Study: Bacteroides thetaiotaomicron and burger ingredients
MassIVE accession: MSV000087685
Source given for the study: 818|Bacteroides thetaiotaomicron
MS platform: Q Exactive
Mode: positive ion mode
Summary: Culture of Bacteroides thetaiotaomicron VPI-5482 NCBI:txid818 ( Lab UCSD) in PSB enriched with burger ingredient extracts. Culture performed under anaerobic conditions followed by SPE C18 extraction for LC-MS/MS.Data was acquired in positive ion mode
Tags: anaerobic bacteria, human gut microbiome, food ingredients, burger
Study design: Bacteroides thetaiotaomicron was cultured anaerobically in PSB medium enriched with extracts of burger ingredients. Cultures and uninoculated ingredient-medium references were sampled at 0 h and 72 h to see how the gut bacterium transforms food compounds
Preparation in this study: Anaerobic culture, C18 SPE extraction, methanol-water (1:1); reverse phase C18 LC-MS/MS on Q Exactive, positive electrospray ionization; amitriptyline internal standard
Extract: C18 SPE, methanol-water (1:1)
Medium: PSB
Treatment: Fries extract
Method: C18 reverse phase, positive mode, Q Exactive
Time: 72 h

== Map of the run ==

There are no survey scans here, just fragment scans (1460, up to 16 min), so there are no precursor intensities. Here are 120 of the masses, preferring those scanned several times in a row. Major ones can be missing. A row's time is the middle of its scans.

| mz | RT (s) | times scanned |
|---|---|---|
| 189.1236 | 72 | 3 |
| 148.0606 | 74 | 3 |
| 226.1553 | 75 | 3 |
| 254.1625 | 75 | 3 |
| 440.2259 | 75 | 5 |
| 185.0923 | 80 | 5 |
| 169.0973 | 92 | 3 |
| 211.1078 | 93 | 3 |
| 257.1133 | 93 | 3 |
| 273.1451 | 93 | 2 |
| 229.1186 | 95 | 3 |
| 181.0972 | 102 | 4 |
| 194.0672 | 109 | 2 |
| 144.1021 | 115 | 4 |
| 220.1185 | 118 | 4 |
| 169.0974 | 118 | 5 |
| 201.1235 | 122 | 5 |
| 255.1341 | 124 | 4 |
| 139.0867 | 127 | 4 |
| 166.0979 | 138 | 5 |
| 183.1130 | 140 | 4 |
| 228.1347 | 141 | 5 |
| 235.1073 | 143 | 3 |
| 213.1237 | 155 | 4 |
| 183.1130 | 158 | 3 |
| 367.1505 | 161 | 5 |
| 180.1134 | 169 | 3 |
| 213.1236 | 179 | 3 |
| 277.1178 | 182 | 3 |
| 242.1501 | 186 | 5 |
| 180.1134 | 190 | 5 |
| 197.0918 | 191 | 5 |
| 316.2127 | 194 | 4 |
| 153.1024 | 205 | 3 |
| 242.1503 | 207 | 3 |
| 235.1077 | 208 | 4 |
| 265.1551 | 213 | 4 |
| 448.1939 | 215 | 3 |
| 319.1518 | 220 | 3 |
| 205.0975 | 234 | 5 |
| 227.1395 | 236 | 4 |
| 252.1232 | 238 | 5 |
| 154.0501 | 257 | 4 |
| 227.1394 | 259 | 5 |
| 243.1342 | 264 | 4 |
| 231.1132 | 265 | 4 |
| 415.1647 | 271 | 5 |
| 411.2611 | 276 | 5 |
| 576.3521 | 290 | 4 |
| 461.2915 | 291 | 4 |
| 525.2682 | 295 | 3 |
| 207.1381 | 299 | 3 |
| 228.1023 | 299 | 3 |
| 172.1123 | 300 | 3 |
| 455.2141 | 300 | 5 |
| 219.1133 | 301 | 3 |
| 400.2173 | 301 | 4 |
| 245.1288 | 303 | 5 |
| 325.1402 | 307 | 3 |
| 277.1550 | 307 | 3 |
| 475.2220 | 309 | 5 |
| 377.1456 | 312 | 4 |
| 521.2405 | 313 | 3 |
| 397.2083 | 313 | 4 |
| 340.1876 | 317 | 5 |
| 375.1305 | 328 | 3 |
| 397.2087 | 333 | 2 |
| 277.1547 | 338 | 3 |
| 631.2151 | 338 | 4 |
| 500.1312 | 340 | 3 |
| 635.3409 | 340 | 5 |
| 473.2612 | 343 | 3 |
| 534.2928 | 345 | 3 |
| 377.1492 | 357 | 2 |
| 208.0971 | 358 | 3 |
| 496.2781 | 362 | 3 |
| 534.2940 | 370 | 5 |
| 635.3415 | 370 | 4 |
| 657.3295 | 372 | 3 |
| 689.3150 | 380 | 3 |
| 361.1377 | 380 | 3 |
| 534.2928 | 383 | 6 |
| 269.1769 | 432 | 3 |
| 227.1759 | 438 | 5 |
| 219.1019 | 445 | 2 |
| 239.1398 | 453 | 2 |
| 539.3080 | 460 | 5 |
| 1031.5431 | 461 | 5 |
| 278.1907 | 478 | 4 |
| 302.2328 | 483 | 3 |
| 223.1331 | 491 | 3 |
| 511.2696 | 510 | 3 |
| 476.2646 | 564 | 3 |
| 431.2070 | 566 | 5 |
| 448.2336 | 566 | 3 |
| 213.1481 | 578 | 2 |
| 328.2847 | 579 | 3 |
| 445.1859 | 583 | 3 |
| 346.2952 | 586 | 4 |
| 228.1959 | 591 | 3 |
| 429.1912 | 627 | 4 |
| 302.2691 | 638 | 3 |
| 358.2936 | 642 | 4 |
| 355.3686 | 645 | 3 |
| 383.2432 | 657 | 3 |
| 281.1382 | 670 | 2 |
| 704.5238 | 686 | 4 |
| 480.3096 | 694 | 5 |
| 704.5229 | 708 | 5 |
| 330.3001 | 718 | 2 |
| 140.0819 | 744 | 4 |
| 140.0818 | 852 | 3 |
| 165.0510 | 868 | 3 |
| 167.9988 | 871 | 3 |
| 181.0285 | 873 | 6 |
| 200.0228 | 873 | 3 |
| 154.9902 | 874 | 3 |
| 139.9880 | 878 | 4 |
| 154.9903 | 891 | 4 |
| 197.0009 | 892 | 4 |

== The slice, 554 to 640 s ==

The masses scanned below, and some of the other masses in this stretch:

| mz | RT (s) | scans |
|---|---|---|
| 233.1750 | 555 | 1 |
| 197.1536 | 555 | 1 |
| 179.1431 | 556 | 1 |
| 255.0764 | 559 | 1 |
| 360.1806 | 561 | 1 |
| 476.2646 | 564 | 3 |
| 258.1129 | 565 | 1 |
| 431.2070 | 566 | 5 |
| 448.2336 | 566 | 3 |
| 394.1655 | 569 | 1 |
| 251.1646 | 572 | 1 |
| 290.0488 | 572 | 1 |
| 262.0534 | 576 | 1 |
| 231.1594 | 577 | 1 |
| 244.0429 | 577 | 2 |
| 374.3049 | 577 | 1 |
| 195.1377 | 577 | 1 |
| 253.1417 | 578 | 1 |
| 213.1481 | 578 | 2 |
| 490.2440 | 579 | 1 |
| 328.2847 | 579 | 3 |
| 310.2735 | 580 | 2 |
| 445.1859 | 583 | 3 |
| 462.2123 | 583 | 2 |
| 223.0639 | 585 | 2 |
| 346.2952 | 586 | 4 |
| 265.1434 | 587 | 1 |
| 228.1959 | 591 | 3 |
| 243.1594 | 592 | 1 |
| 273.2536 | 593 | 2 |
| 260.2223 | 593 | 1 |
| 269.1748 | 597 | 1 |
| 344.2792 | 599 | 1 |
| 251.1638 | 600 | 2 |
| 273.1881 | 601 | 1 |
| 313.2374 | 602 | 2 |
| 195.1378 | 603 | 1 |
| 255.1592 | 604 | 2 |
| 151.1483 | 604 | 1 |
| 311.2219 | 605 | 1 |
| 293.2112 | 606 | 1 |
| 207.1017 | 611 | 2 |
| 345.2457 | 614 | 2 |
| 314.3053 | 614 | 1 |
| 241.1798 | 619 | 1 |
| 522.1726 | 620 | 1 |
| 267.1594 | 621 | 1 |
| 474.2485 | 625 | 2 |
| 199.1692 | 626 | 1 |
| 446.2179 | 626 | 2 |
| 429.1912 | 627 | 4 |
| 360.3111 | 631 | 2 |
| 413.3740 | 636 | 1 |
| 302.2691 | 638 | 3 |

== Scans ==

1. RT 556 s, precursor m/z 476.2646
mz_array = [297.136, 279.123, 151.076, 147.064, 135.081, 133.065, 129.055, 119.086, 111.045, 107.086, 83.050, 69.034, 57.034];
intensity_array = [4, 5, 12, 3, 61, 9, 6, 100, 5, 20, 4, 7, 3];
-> Tentative composition C26H38NO7+.
Annotated peaks:
- m/z 69.034 C4H5O+
- m/z 107.086 C8H11+
- m/z 111.045 C6H7O2+
- m/z 119.086 C9H11+
- m/z 129.055 C6H9O3+
- m/z 133.065 C9H9O+
- m/z 135.081 C9H11O+
- m/z 151.076 C9H11O2+
- m/z 279.123 C15H19O5+

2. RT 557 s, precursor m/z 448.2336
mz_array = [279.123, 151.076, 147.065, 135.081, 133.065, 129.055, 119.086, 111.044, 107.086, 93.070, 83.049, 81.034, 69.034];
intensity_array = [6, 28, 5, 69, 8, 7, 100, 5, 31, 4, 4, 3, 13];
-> C24H34NO7+; most likely C24H30O7 as [M+NH4]+. No structure assigned.
Annotated peaks:
- m/z 69.034 C4H5O+
- m/z 93.070 C7H9+
- m/z 107.086 C8H11+
- m/z 111.044 C6H7O2+
- m/z 119.086 C9H11+
- m/z 129.055 C6H9O3+
- m/z 133.065 C9H9O+
- m/z 135.081 C9H11O+
- m/z 147.065 C6H11O4+
- m/z 151.076 C9H11O2+
- m/z 279.123 C15H19O5+

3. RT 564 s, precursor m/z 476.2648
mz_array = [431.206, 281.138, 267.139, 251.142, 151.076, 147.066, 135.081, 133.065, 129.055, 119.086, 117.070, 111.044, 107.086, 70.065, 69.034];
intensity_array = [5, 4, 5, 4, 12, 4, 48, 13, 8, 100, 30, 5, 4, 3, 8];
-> Tentative composition C26H38NO7+.
Annotated peaks:
- m/z 69.034 C4H5O+
- m/z 107.086 C8H11+
- m/z 111.044 C6H7O2+
- m/z 117.070 C9H9+
- m/z 119.086 C9H11+
- m/z 129.055 C6H9O3+
- m/z 133.065 C9H9O+
- m/z 135.081 C9H11O+
- m/z 147.066 C6H11O4+
- m/z 151.076 C9H11O2+
- m/z 267.139 C18H19O2+
- m/z 281.138 C15H21O5+
- m/z 431.206 C24H31O7+

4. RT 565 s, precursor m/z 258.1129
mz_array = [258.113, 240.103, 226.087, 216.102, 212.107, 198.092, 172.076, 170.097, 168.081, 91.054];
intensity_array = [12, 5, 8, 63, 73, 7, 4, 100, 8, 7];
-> C15H16NO3+; most likely C15H15NO3 as [M+H]+. No structure assigned. Likely class: Carboxylic acids and derivatives.
Chance of each structure for C15H15NO3 [M+H]+:
- CC(=O)c1cccn1C(Cc1ccccc1)C(=O)O (in silico) (0.21)
- 2-(1-benzylpyrrol-3-yl)-3-oxobutanoic acid, CC(=O)C(C(=O)O)c1ccn(Cc2ccccc2)c1 (0.03)
- something else (0.76)
Annotated peaks:
- m/z 91.054 C7H7+
- m/z 168.081 C12H10N+
- m/z 170.097 C12H12N+
- m/z 172.076 C11H10NO+
- m/z 198.092 C13H12NO+
- m/z 212.107 C14H14NO+
- m/z 216.102 C13H14NO2+
- m/z 226.087 C14H12NO2+
- m/z 240.103 C15H14NO2+
- m/z 258.113 C15H16NO3+ (precursor)

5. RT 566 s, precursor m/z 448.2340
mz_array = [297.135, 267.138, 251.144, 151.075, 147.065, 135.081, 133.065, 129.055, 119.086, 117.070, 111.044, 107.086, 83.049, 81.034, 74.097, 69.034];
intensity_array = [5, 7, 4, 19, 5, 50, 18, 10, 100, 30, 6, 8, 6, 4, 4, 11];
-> C24H34NO7+; most likely C24H30O7 as [M+NH4]+. No structure assigned.
Annotated peaks:
- m/z 69.034 C4H5O+
- m/z 83.049 C5H7O+
- m/z 107.086 C8H11+
- m/z 111.044 C6H7O2+
- m/z 117.070 C9H9+
- m/z 119.086 C9H11+
- m/z 129.055 C6H9O3+
- m/z 133.065 C9H9O+
- m/z 135.081 C9H11O+
- m/z 147.065 C6H11O4+
- m/z 151.075 C9H11O2+
- m/z 267.138 C18H19O2+
- m/z 297.135 C15H21O6+

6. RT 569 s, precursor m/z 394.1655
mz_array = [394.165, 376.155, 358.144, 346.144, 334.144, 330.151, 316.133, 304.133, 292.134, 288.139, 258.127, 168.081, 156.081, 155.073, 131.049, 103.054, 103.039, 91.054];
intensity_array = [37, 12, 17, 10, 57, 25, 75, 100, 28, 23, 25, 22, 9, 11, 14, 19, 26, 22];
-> C23H24NO5+; most likely C23H23NO5 as [M+H]+. No structure assigned.
Annotated peaks:
- m/z 91.054 C7H7+
- m/z 103.039 C4H7O3+
- m/z 103.054 C8H7+
- m/z 131.049 C9H7O+
- m/z 155.073 C11H9N+•
- m/z 156.081 C11H10N+
- m/z 168.081 C12H10N+
- m/z 258.127 C19H16N+
- m/z 288.139 C20H18NO+
- m/z 292.134 C19H18NO2+
- m/z 304.133 C20H18NO2+
- m/z 316.133 C21H18NO2+
- m/z 334.144 C21H20NO3+
- m/z 346.144 C22H20NO3+
- m/z 358.144 C23H20NO3+
- m/z 376.155 C23H22NO4+
- m/z 394.165 C23H24NO5+ (precursor)

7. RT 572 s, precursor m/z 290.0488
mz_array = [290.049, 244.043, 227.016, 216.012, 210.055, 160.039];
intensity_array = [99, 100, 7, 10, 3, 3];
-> C14H12NO4S+; most likely C14H11NO4S as [M+H]+. No structure assigned.
Annotated peaks:
- m/z 216.012 C11H6NO2S+
- m/z 227.016 C13H7O2S+
- m/z 244.043 C13H10NO2S+
- m/z 290.049 C14H12NO4S+ (precursor)

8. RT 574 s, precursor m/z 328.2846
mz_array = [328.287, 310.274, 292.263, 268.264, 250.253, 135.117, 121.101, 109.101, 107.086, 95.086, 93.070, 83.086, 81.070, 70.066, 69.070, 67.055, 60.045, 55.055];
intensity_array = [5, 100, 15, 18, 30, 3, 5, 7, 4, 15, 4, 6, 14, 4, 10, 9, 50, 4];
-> Composition C19H38NO3+; not identified further.
Annotated peaks:
- m/z 60.045 C2H6NO+
- m/z 67.055 C5H7+
- m/z 69.070 C5H9+
- m/z 70.066 C4H8N+
- m/z 81.070 C6H9+
- m/z 83.086 C6H11+
- m/z 95.086 C7H11+
- m/z 107.086 C8H11+
- m/z 109.101 C8H13+
- m/z 121.101 C9H13+
- m/z 250.253 C17H32N+
- m/z 268.264 C17H34NO+
- m/z 292.263 C19H34NO+
- m/z 310.274 C19H36NO2+
- m/z 328.287 C19H38NO3+ (precursor)

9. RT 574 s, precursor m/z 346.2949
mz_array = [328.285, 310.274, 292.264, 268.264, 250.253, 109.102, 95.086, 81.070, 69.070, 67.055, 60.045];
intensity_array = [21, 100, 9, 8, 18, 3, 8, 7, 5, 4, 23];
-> C19H40NO4+; most likely C19H39NO4 as [M+H]+. No structure assigned.
Annotated peaks:
- m/z 60.045 C2H6NO+
- m/z 69.070 C5H9+
- m/z 81.070 C6H9+
- m/z 95.086 C7H11+
- m/z 250.253 C17H32N+
- m/z 268.264 C17H34NO+
- m/z 292.264 C19H34NO+
- m/z 310.274 C19H36NO2+
- m/z 328.285 C19H38NO3+

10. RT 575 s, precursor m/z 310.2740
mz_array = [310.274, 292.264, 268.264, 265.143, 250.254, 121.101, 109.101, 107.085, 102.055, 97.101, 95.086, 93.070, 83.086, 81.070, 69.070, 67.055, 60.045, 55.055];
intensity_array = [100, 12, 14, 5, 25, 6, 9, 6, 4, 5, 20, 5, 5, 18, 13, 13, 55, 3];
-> Composition C19H36NO2+; not identified further.
Annotated peaks:
- m/z 55.055 C4H7+
- m/z 60.045 C2H6NO+
- m/z 67.055 C5H7+
- m/z 69.070 C5H9+
- m/z 81.070 C6H9+
- m/z 83.086 C6H11+
- m/z 93.070 C7H9+
- m/z 95.086 C7H11+
- m/z 97.101 C7H13+
- m/z 102.055 C4H8NO2+
- m/z 107.085 C8H11+
- m/z 109.101 C8H13+
- m/z 121.101 C9H13+
- m/z 250.254 C17H32N+
- m/z 268.264 C17H34NO+
- m/z 292.264 C19H34NO+
- m/z 310.274 C19H36NO2+ (precursor)

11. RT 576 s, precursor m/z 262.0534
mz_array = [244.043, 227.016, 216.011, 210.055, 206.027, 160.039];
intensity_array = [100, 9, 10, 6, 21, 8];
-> C13H12NO3S+; most likely C13H11NO3S as [M+H]+. No structure assigned. Likely class: Naphthalenes.
Chance of each structure for C13H11NO3S [M+H]+:
- O=C1C2=C(SCCC(O)N2)C(=O)c2ccccc21 (in silico) (0.11)
- something else (0.89)
Annotated peaks:
- m/z 160.039 C9H6NO2+
- m/z 206.027 C10H8NO2S+
- m/z 210.055 C13H8NO2+
- m/z 216.011 C11H6NO2S+
- m/z 227.016 C13H7O2S+
- m/z 244.043 C13H10NO2S+

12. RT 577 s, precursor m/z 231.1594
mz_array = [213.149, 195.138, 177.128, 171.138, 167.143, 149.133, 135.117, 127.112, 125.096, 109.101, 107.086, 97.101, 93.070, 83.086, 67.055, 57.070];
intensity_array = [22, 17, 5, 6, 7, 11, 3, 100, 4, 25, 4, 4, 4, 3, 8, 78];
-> C12H23O4+; most likely C12H22O4 as [M+H]+. No structure assigned.
Chance of each structure for C12H22O4 [M+H]+:
- CCCCCCCC(=O)CC(O)CC(=O)O (in silico) (0.19)
- something else (0.81)
Annotated peaks:
- m/z 57.070 C4H9+
- m/z 67.055 C5H7+
- m/z 93.070 C7H9+
- m/z 107.086 C8H11+
- m/z 109.101 C8H13+
- m/z 125.096 C8H13O+
- m/z 127.112 C8H15O+
- m/z 149.133 C11H17+
- m/z 167.143 C11H19O+
- m/z 171.138 C10H19O2+
- m/z 177.128 C12H17O+
- m/z 195.138 C12H19O2+
- m/z 213.149 C12H21O3+

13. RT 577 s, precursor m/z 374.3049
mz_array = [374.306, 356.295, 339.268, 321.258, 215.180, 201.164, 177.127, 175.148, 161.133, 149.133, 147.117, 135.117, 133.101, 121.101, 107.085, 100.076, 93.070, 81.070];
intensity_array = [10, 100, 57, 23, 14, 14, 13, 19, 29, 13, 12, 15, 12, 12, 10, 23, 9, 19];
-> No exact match. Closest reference: Hyodeoxycholic acid, CC(CCC(=O)O)C1CCC2C3CC(O)C4CC(O)CCC4(C)C3CCC12C ([M+H-H2O]+ 375.2894), shifted by -0.9840 (+HN -O). (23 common, 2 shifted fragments) That gives C24H40NO2+. The link is tentative.
Annotated peaks:
- m/z 81.070 C6H9+
- m/z 93.070 C7H9+
- m/z 107.085 C8H11+
- m/z 121.101 C9H13+
- m/z 133.101 C10H13+
- m/z 135.117 C10H15+
- m/z 147.117 C11H15+
- m/z 149.133 C11H17+
- m/z 161.133 C12H17+
- m/z 175.148 C13H19+
- m/z 177.127 C12H17O+
- m/z 201.164 C15H21+
- m/z 215.180 C16H23+
- m/z 321.258 C24H33+
- m/z 339.268 C24H35O+
- m/z 356.295 C24H38NO+
- m/z 374.306 C24H40NO2+ (precursor)

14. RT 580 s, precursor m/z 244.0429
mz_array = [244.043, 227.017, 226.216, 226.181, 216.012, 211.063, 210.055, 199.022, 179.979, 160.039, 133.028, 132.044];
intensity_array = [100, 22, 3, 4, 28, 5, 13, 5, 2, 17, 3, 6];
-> Comes out with scan 11, and the two masses fit one molecule, C13H11NO3S, as [M+H]+ there and [M+H-H2O]+ here. The ion is then C13H10NO2S+.
Annotated peaks:
- m/z 132.044 C8H6NO+
- m/z 133.028 C8H5O2+
- m/z 160.039 C9H6NO2+
- m/z 199.022 C12H7OS+
- m/z 210.055 C13H8NO2+
- m/z 211.063 C13H9NO2+•
- m/z 216.012 C11H6NO2S+
- m/z 227.017 C13H7O2S+
- m/z 244.043 C13H10NO2S+ (precursor)

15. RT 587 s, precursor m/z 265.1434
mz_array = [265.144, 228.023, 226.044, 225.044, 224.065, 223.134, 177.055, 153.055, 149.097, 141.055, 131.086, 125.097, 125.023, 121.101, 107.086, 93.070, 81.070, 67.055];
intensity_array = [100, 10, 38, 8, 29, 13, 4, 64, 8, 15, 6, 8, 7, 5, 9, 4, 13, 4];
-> Composition C15H21O4+; not identified further.
Chance of each structure for C15H20O4 [M+H]+:
- COc1cc(C=CCCCCCC(C)=O)oc(=O)c1 (in silico) (0.13)
- 4-methoxy-6-[(E)-2-(4-methoxycyclohexyl)ethenyl]pyran-2-one, COc1cc(C=CC2CCC(OC)CC2)oc(=O)c1 (0.03)
- something else (0.84)
Annotated peaks:
- m/z 67.055 C5H7+
- m/z 81.070 C6H9+
- m/z 93.070 C7H9+
- m/z 107.086 C8H11+
- m/z 121.101 C9H13+
- m/z 125.023 C6H5O3+
- m/z 125.097 C8H13O+
- m/z 131.086 C10H11+
- m/z 141.055 C7H9O3+
- m/z 149.097 C10H13O+
- m/z 153.055 C8H9O3+
- m/z 177.055 C10H9O3+
- m/z 223.134 C13H19O3+
- m/z 265.144 C15H21O4+ (precursor)

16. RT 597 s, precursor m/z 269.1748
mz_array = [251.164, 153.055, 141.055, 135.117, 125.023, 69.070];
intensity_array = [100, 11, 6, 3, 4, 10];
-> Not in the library, but it fragments like FA 18:3;O2 offset by -42.0470 = -C3H6. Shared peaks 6, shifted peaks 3. That gives C15H24O4 ([M+H]+). Treat the relationship as a lead only.
Annotated peaks:
- m/z 135.117 C10H15+
- m/z 251.164 C15H23O3+

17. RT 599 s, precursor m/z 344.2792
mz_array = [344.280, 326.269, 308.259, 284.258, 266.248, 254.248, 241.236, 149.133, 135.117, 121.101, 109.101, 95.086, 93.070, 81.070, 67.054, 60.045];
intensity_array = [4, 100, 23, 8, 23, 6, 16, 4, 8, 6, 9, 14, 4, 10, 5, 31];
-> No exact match. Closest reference: Cer 20:1;O2 ([M+H]+ 342.3003), shifted by +1.9793 (+O -CH2). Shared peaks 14, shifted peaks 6. Likely C19H37NO4, observed as [M+H]+. Treat the relationship as a lead only.
Annotated peaks:
- m/z 60.045 C2H6NO+
- m/z 67.054 C5H7+
- m/z 81.070 C6H9+
- m/z 93.070 C7H9+
- m/z 95.086 C7H11+
- m/z 109.101 C8H13+
- m/z 121.101 C9H13+
- m/z 135.117 C10H15+
- m/z 149.133 C11H17+
- m/z 254.248 C16H32NO+
- m/z 266.248 C17H32NO+
- m/z 284.258 C17H34NO2+
- m/z 308.259 C19H34NO2+
- m/z 326.269 C19H36NO3+
- m/z 344.280 C19H38NO4+ (precursor)

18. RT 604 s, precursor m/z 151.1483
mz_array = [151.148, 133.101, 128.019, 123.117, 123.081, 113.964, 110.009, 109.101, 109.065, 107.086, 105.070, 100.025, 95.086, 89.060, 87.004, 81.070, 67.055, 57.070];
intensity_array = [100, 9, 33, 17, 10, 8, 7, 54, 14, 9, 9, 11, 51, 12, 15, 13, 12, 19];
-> Composition C11H19+; not identified further.
Annotated peaks:
- m/z 57.070 C4H9+
- m/z 67.055 C5H7+
- m/z 81.070 C6H9+
- m/z 95.086 C7H11+
- m/z 107.086 C8H11+
- m/z 109.101 C8H13+
- m/z 123.117 C9H15+
- m/z 151.148 C11H19+ (precursor)

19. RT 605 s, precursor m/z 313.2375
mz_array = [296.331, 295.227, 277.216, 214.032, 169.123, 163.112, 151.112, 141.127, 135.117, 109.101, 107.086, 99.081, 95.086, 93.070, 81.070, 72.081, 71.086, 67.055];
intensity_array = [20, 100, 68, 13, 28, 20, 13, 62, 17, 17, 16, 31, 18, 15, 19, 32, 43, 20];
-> Composition C18H33O4+; not identified further.
Annotated peaks:
- m/z 67.055 C5H7+
- m/z 71.086 C5H11+
- m/z 81.070 C6H9+
- m/z 93.070 C7H9+
- m/z 95.086 C7H11+
- m/z 99.081 C6H11O+
- m/z 107.086 C8H11+
- m/z 109.101 C8H13+
- m/z 135.117 C10H15+
- m/z 141.127 C9H17O+
- m/z 151.112 C10H15O+
- m/z 163.112 C11H15O+
- m/z 169.123 C10H17O2+
- m/z 277.216 C18H29O2+
- m/z 295.227 C18H31O3+

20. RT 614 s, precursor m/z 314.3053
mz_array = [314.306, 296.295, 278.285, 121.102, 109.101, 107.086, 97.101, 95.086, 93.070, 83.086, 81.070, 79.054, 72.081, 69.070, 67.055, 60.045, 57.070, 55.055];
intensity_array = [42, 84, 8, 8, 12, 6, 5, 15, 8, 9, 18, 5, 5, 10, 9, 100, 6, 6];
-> C19H40NO2+; most likely C19H39NO2 as [M+H]+. No structure assigned. Likely class: Organooxygen compounds.
Annotated peaks:
- m/z 55.055 C4H7+
- m/z 57.070 C4H9+
- m/z 60.045 C2H6NO+
- m/z 67.055 C5H7+
- m/z 69.070 C5H9+
- m/z 72.081 C4H10N+
- m/z 79.054 C6H7+
- m/z 81.070 C6H9+
- m/z 83.086 C6H11+
- m/z 93.070 C7H9+
- m/z 95.086 C7H11+
- m/z 97.101 C7H13+
- m/z 107.086 C8H11+
- m/z 109.101 C8H13+
- m/z 121.102 C9H13+
- m/z 278.285 C19H36N+
- m/z 296.295 C19H38NO+
- m/z 314.306 C19H40NO2+ (precursor)

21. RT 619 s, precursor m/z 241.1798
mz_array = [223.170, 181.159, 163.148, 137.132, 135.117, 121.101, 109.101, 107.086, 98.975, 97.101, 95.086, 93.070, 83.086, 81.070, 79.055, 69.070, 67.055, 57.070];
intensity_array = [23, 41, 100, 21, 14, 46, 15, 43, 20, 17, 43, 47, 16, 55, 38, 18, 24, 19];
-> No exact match. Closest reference: 12-Hydroxy lauric acid, O=C(O)CCCCCCCCCCCO ([M+H-H2O]+ 199.1693), shifted by +42.0106 (+C2H2O). (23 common, 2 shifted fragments) Ion formula C14H25O3+. The link is tentative.
Annotated peaks:
- m/z 57.070 C4H9+
- m/z 67.055 C5H7+
- m/z 69.070 C5H9+
- m/z 79.055 C6H7+
- m/z 81.070 C6H9+
- m/z 83.086 C6H11+
- m/z 93.070 C7H9+
- m/z 95.086 C7H11+
- m/z 97.101 C7H13+
- m/z 107.086 C8H11+
- m/z 109.101 C8H13+
- m/z 121.101 C9H13+
- m/z 135.117 C10H15+
- m/z 137.132 C10H17+
- m/z 163.148 C12H19+
- m/z 181.159 C12H21O+
- m/z 223.170 C14H23O2+

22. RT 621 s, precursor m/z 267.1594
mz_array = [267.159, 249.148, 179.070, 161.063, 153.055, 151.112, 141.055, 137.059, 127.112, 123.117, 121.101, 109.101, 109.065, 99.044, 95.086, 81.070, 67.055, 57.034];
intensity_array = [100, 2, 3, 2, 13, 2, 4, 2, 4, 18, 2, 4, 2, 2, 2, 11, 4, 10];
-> Composition C15H23O4+; not identified further.
Annotated peaks:
- m/z 57.034 C3H5O+
- m/z 67.055 C5H7+
- m/z 81.070 C6H9+
- m/z 95.086 C7H11+
- m/z 99.044 C5H7O2+
- m/z 109.065 C7H9O+
- m/z 109.101 C8H13+
- m/z 121.101 C9H13+
- m/z 123.117 C9H15+
- m/z 127.112 C8H15O+
- m/z 137.059 C8H9O2+
- m/z 141.055 C7H9O3+
- m/z 151.112 C10H15O+
- m/z 153.055 C8H9O3+
- m/z 179.070 C10H11O3+
- m/z 249.148 C15H21O3+
- m/z 267.159 C15H23O4+ (precursor)

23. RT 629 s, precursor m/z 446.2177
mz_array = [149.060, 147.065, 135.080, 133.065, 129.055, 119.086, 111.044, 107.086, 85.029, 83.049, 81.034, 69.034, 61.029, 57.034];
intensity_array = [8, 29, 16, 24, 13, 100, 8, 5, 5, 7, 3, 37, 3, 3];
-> Composition C24H32NO7+; not identified further. This ion alone may not settle the call.
Annotated peaks:
- m/z 69.034 C4H5O+
- m/z 83.049 C5H7O+
- m/z 85.029 C4H5O2+
- m/z 107.086 C8H11+
- m/z 111.044 C6H7O2+
- m/z 119.086 C9H11+
- m/z 129.055 C6H9O3+
- m/z 133.065 C9H9O+
- m/z 135.080 C9H11O+
- m/z 147.065 C6H11O4+
- m/z 149.060 C9H9O2+

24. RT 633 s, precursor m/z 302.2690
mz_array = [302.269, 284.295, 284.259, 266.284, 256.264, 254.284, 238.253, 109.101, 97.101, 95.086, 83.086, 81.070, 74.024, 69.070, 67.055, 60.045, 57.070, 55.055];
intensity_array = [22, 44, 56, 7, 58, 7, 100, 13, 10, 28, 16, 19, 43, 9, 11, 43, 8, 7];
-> C17H36NO3+; most likely C17H35NO3 as [M+H]+. No structure assigned. Likely class: Carboxylic acids and derivatives.
Chance of each structure for C17H35NO3 [M+H]+:
- CCCCCCCCCCCCCCC(O)C(N)C(=O)O (in silico) (0.13)
- CC(C)CCCCCCCCCCCC(O)C(N)C(=O)O (in silico) (0.05)
- something else (0.82)
Annotated peaks:
- m/z 55.055 C4H7+
- m/z 57.070 C4H9+
- m/z 60.045 C2H6NO+
- m/z 67.055 C5H7+
- m/z 69.070 C5H9+
- m/z 74.024 C2H4NO2+
- m/z 81.070 C6H9+
- m/z 83.086 C6H11+
- m/z 95.086 C7H11+
- m/z 97.101 C7H13+
- m/z 109.101 C8H13+
- m/z 238.253 C16H32N+
- m/z 256.264 C16H34NO+
- m/z 284.259 C17H34NO2+
- m/z 302.269 C17H36NO3+ (precursor)

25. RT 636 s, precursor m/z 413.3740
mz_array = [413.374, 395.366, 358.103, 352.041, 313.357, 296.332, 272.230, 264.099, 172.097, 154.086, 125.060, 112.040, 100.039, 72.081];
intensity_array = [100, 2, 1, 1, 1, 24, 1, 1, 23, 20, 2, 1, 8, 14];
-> C24H49N2O3+; most likely C24H48N2O3 as [M+H]+. No structure assigned. Likely class: Fatty Acyls.
Chance of each structure for C24H48N2O3 [M+H]+:
- CCCCCCCCCCCCCCCCNCCCCNC(=O)CCC(=O)O (in silico) (0.21)
- something else (0.79)
Annotated peaks:
- m/z 72.081 C4H10N+
- m/z 100.039 C4H6NO2+
- m/z 112.040 C5H6NO2+
- m/z 125.060 C7H9O2+
- m/z 154.086 C8H12NO2+
- m/z 172.097 C8H14NO3+
- m/z 296.332 C20H42N+
- m/z 313.357 C20H45N2+
- m/z 413.374 C24H49N2O3+ (precursor)

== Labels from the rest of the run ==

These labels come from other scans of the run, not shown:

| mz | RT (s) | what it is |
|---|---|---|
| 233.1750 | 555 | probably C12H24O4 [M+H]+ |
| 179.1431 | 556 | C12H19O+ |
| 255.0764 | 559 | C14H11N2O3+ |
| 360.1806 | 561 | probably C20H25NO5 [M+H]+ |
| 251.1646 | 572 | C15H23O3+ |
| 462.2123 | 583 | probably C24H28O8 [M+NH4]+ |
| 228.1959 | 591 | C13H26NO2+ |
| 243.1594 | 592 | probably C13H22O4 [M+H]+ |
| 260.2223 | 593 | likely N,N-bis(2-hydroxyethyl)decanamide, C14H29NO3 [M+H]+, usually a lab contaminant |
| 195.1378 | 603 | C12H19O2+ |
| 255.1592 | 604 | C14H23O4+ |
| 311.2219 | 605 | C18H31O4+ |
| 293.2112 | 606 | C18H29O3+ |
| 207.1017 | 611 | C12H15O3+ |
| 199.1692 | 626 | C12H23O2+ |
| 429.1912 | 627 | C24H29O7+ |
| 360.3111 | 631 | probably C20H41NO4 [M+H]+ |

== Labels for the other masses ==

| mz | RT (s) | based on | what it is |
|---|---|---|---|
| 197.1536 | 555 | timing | probably [M+H-2H2O]+ of the molecule that gives 233.1750 (C12H24O4) |
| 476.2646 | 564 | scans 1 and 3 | tentatively C26H38NO7+ |
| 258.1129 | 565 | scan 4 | probably C15H15NO3 [M+H]+ |
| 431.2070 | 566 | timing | probably [M+H]+ of the molecule that gives 448.2336 (C24H30O7) |
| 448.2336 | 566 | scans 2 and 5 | probably C24H30O7 [M+NH4]+ |
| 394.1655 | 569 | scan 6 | probably C23H23NO5 [M+H]+ |
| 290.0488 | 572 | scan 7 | probably C14H11NO4S [M+H]+ |
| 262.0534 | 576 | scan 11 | probably C13H11NO3S [M+H]+ |
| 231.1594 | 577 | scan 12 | probably C12H22O4 [M+H]+ |
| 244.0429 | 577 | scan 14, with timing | probably [M+H-H2O]+ of the molecule that gives 262.0534 (C13H11NO3S) |
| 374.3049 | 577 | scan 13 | C24H40NO2+ |
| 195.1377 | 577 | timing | probably [M+H-2H2O]+ of the molecule that gives 231.1594 (C12H22O4) |
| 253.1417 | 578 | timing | probably [M+Na]+ of the molecule that gives 231.1594 (C12H22O4) |
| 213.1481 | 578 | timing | probably [M+H-H2O]+ of the molecule that gives 231.1594 (C12H22O4) |
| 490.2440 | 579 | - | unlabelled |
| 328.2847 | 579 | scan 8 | C19H38NO3+ |
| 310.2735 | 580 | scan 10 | C19H36NO2+ |
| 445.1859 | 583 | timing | probably [M+H]+ of the molecule that gives 462.2123 (C24H28O8) |
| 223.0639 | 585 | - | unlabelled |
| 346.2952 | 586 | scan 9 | probably C19H39NO4 [M+H]+ |
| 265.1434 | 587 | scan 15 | C15H21O4+ |
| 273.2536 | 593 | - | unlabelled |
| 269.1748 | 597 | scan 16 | probably C15H24O4 [M+H]+ |
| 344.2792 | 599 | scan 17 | probably C19H37NO4 [M+H]+ |
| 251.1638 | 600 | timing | probably [M+H-H2O]+ of the molecule that gives 269.1748 (C15H24O4) |
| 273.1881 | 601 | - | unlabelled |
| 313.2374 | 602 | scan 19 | C18H33O4+ |
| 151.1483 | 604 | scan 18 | C11H19+ |
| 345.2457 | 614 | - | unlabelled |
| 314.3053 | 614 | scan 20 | probably C19H39NO2 [M+H]+ |
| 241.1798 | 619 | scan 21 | C14H25O3+ |
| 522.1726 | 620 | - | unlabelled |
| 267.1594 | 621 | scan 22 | C15H23O4+ |
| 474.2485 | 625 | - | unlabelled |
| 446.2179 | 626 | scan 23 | probably C24H32NO7+ |
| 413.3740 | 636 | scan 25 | probably C24H48N2O3 [M+H]+ |
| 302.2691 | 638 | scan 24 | probably C17H35NO3 [M+H]+ |

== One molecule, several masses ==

- At 555 s, 2 masses probably come from one molecule, C12H24O4: 233.1750 [M+H]+ and 197.1536 [M+H-2H2O]+.
- At 566 s, 2 masses probably come from one molecule, C24H30O7: 448.2336 [M+NH4]+ and 431.2070 [M+H]+.
- At 576 s, 2 masses probably come from one molecule, C13H11NO3S: 262.0534 [M+H]+ and 244.0429 [M+H-H2O]+.
- At 577 s, 4 masses probably come from one molecule, C12H22O4: 231.1594 [M+H]+, 253.1417 [M+Na]+, 213.1481 [M+H-H2O]+ and 195.1377 [M+H-2H2O]+.
- At 583 s, 2 masses probably come from one molecule, C24H28O8: 462.2123 [M+NH4]+ and 445.1859 [M+H]+.
- At 597 s, 2 masses probably come from one molecule, C15H24O4: 269.1748 [M+H]+ and 251.1638 [M+H-H2O]+.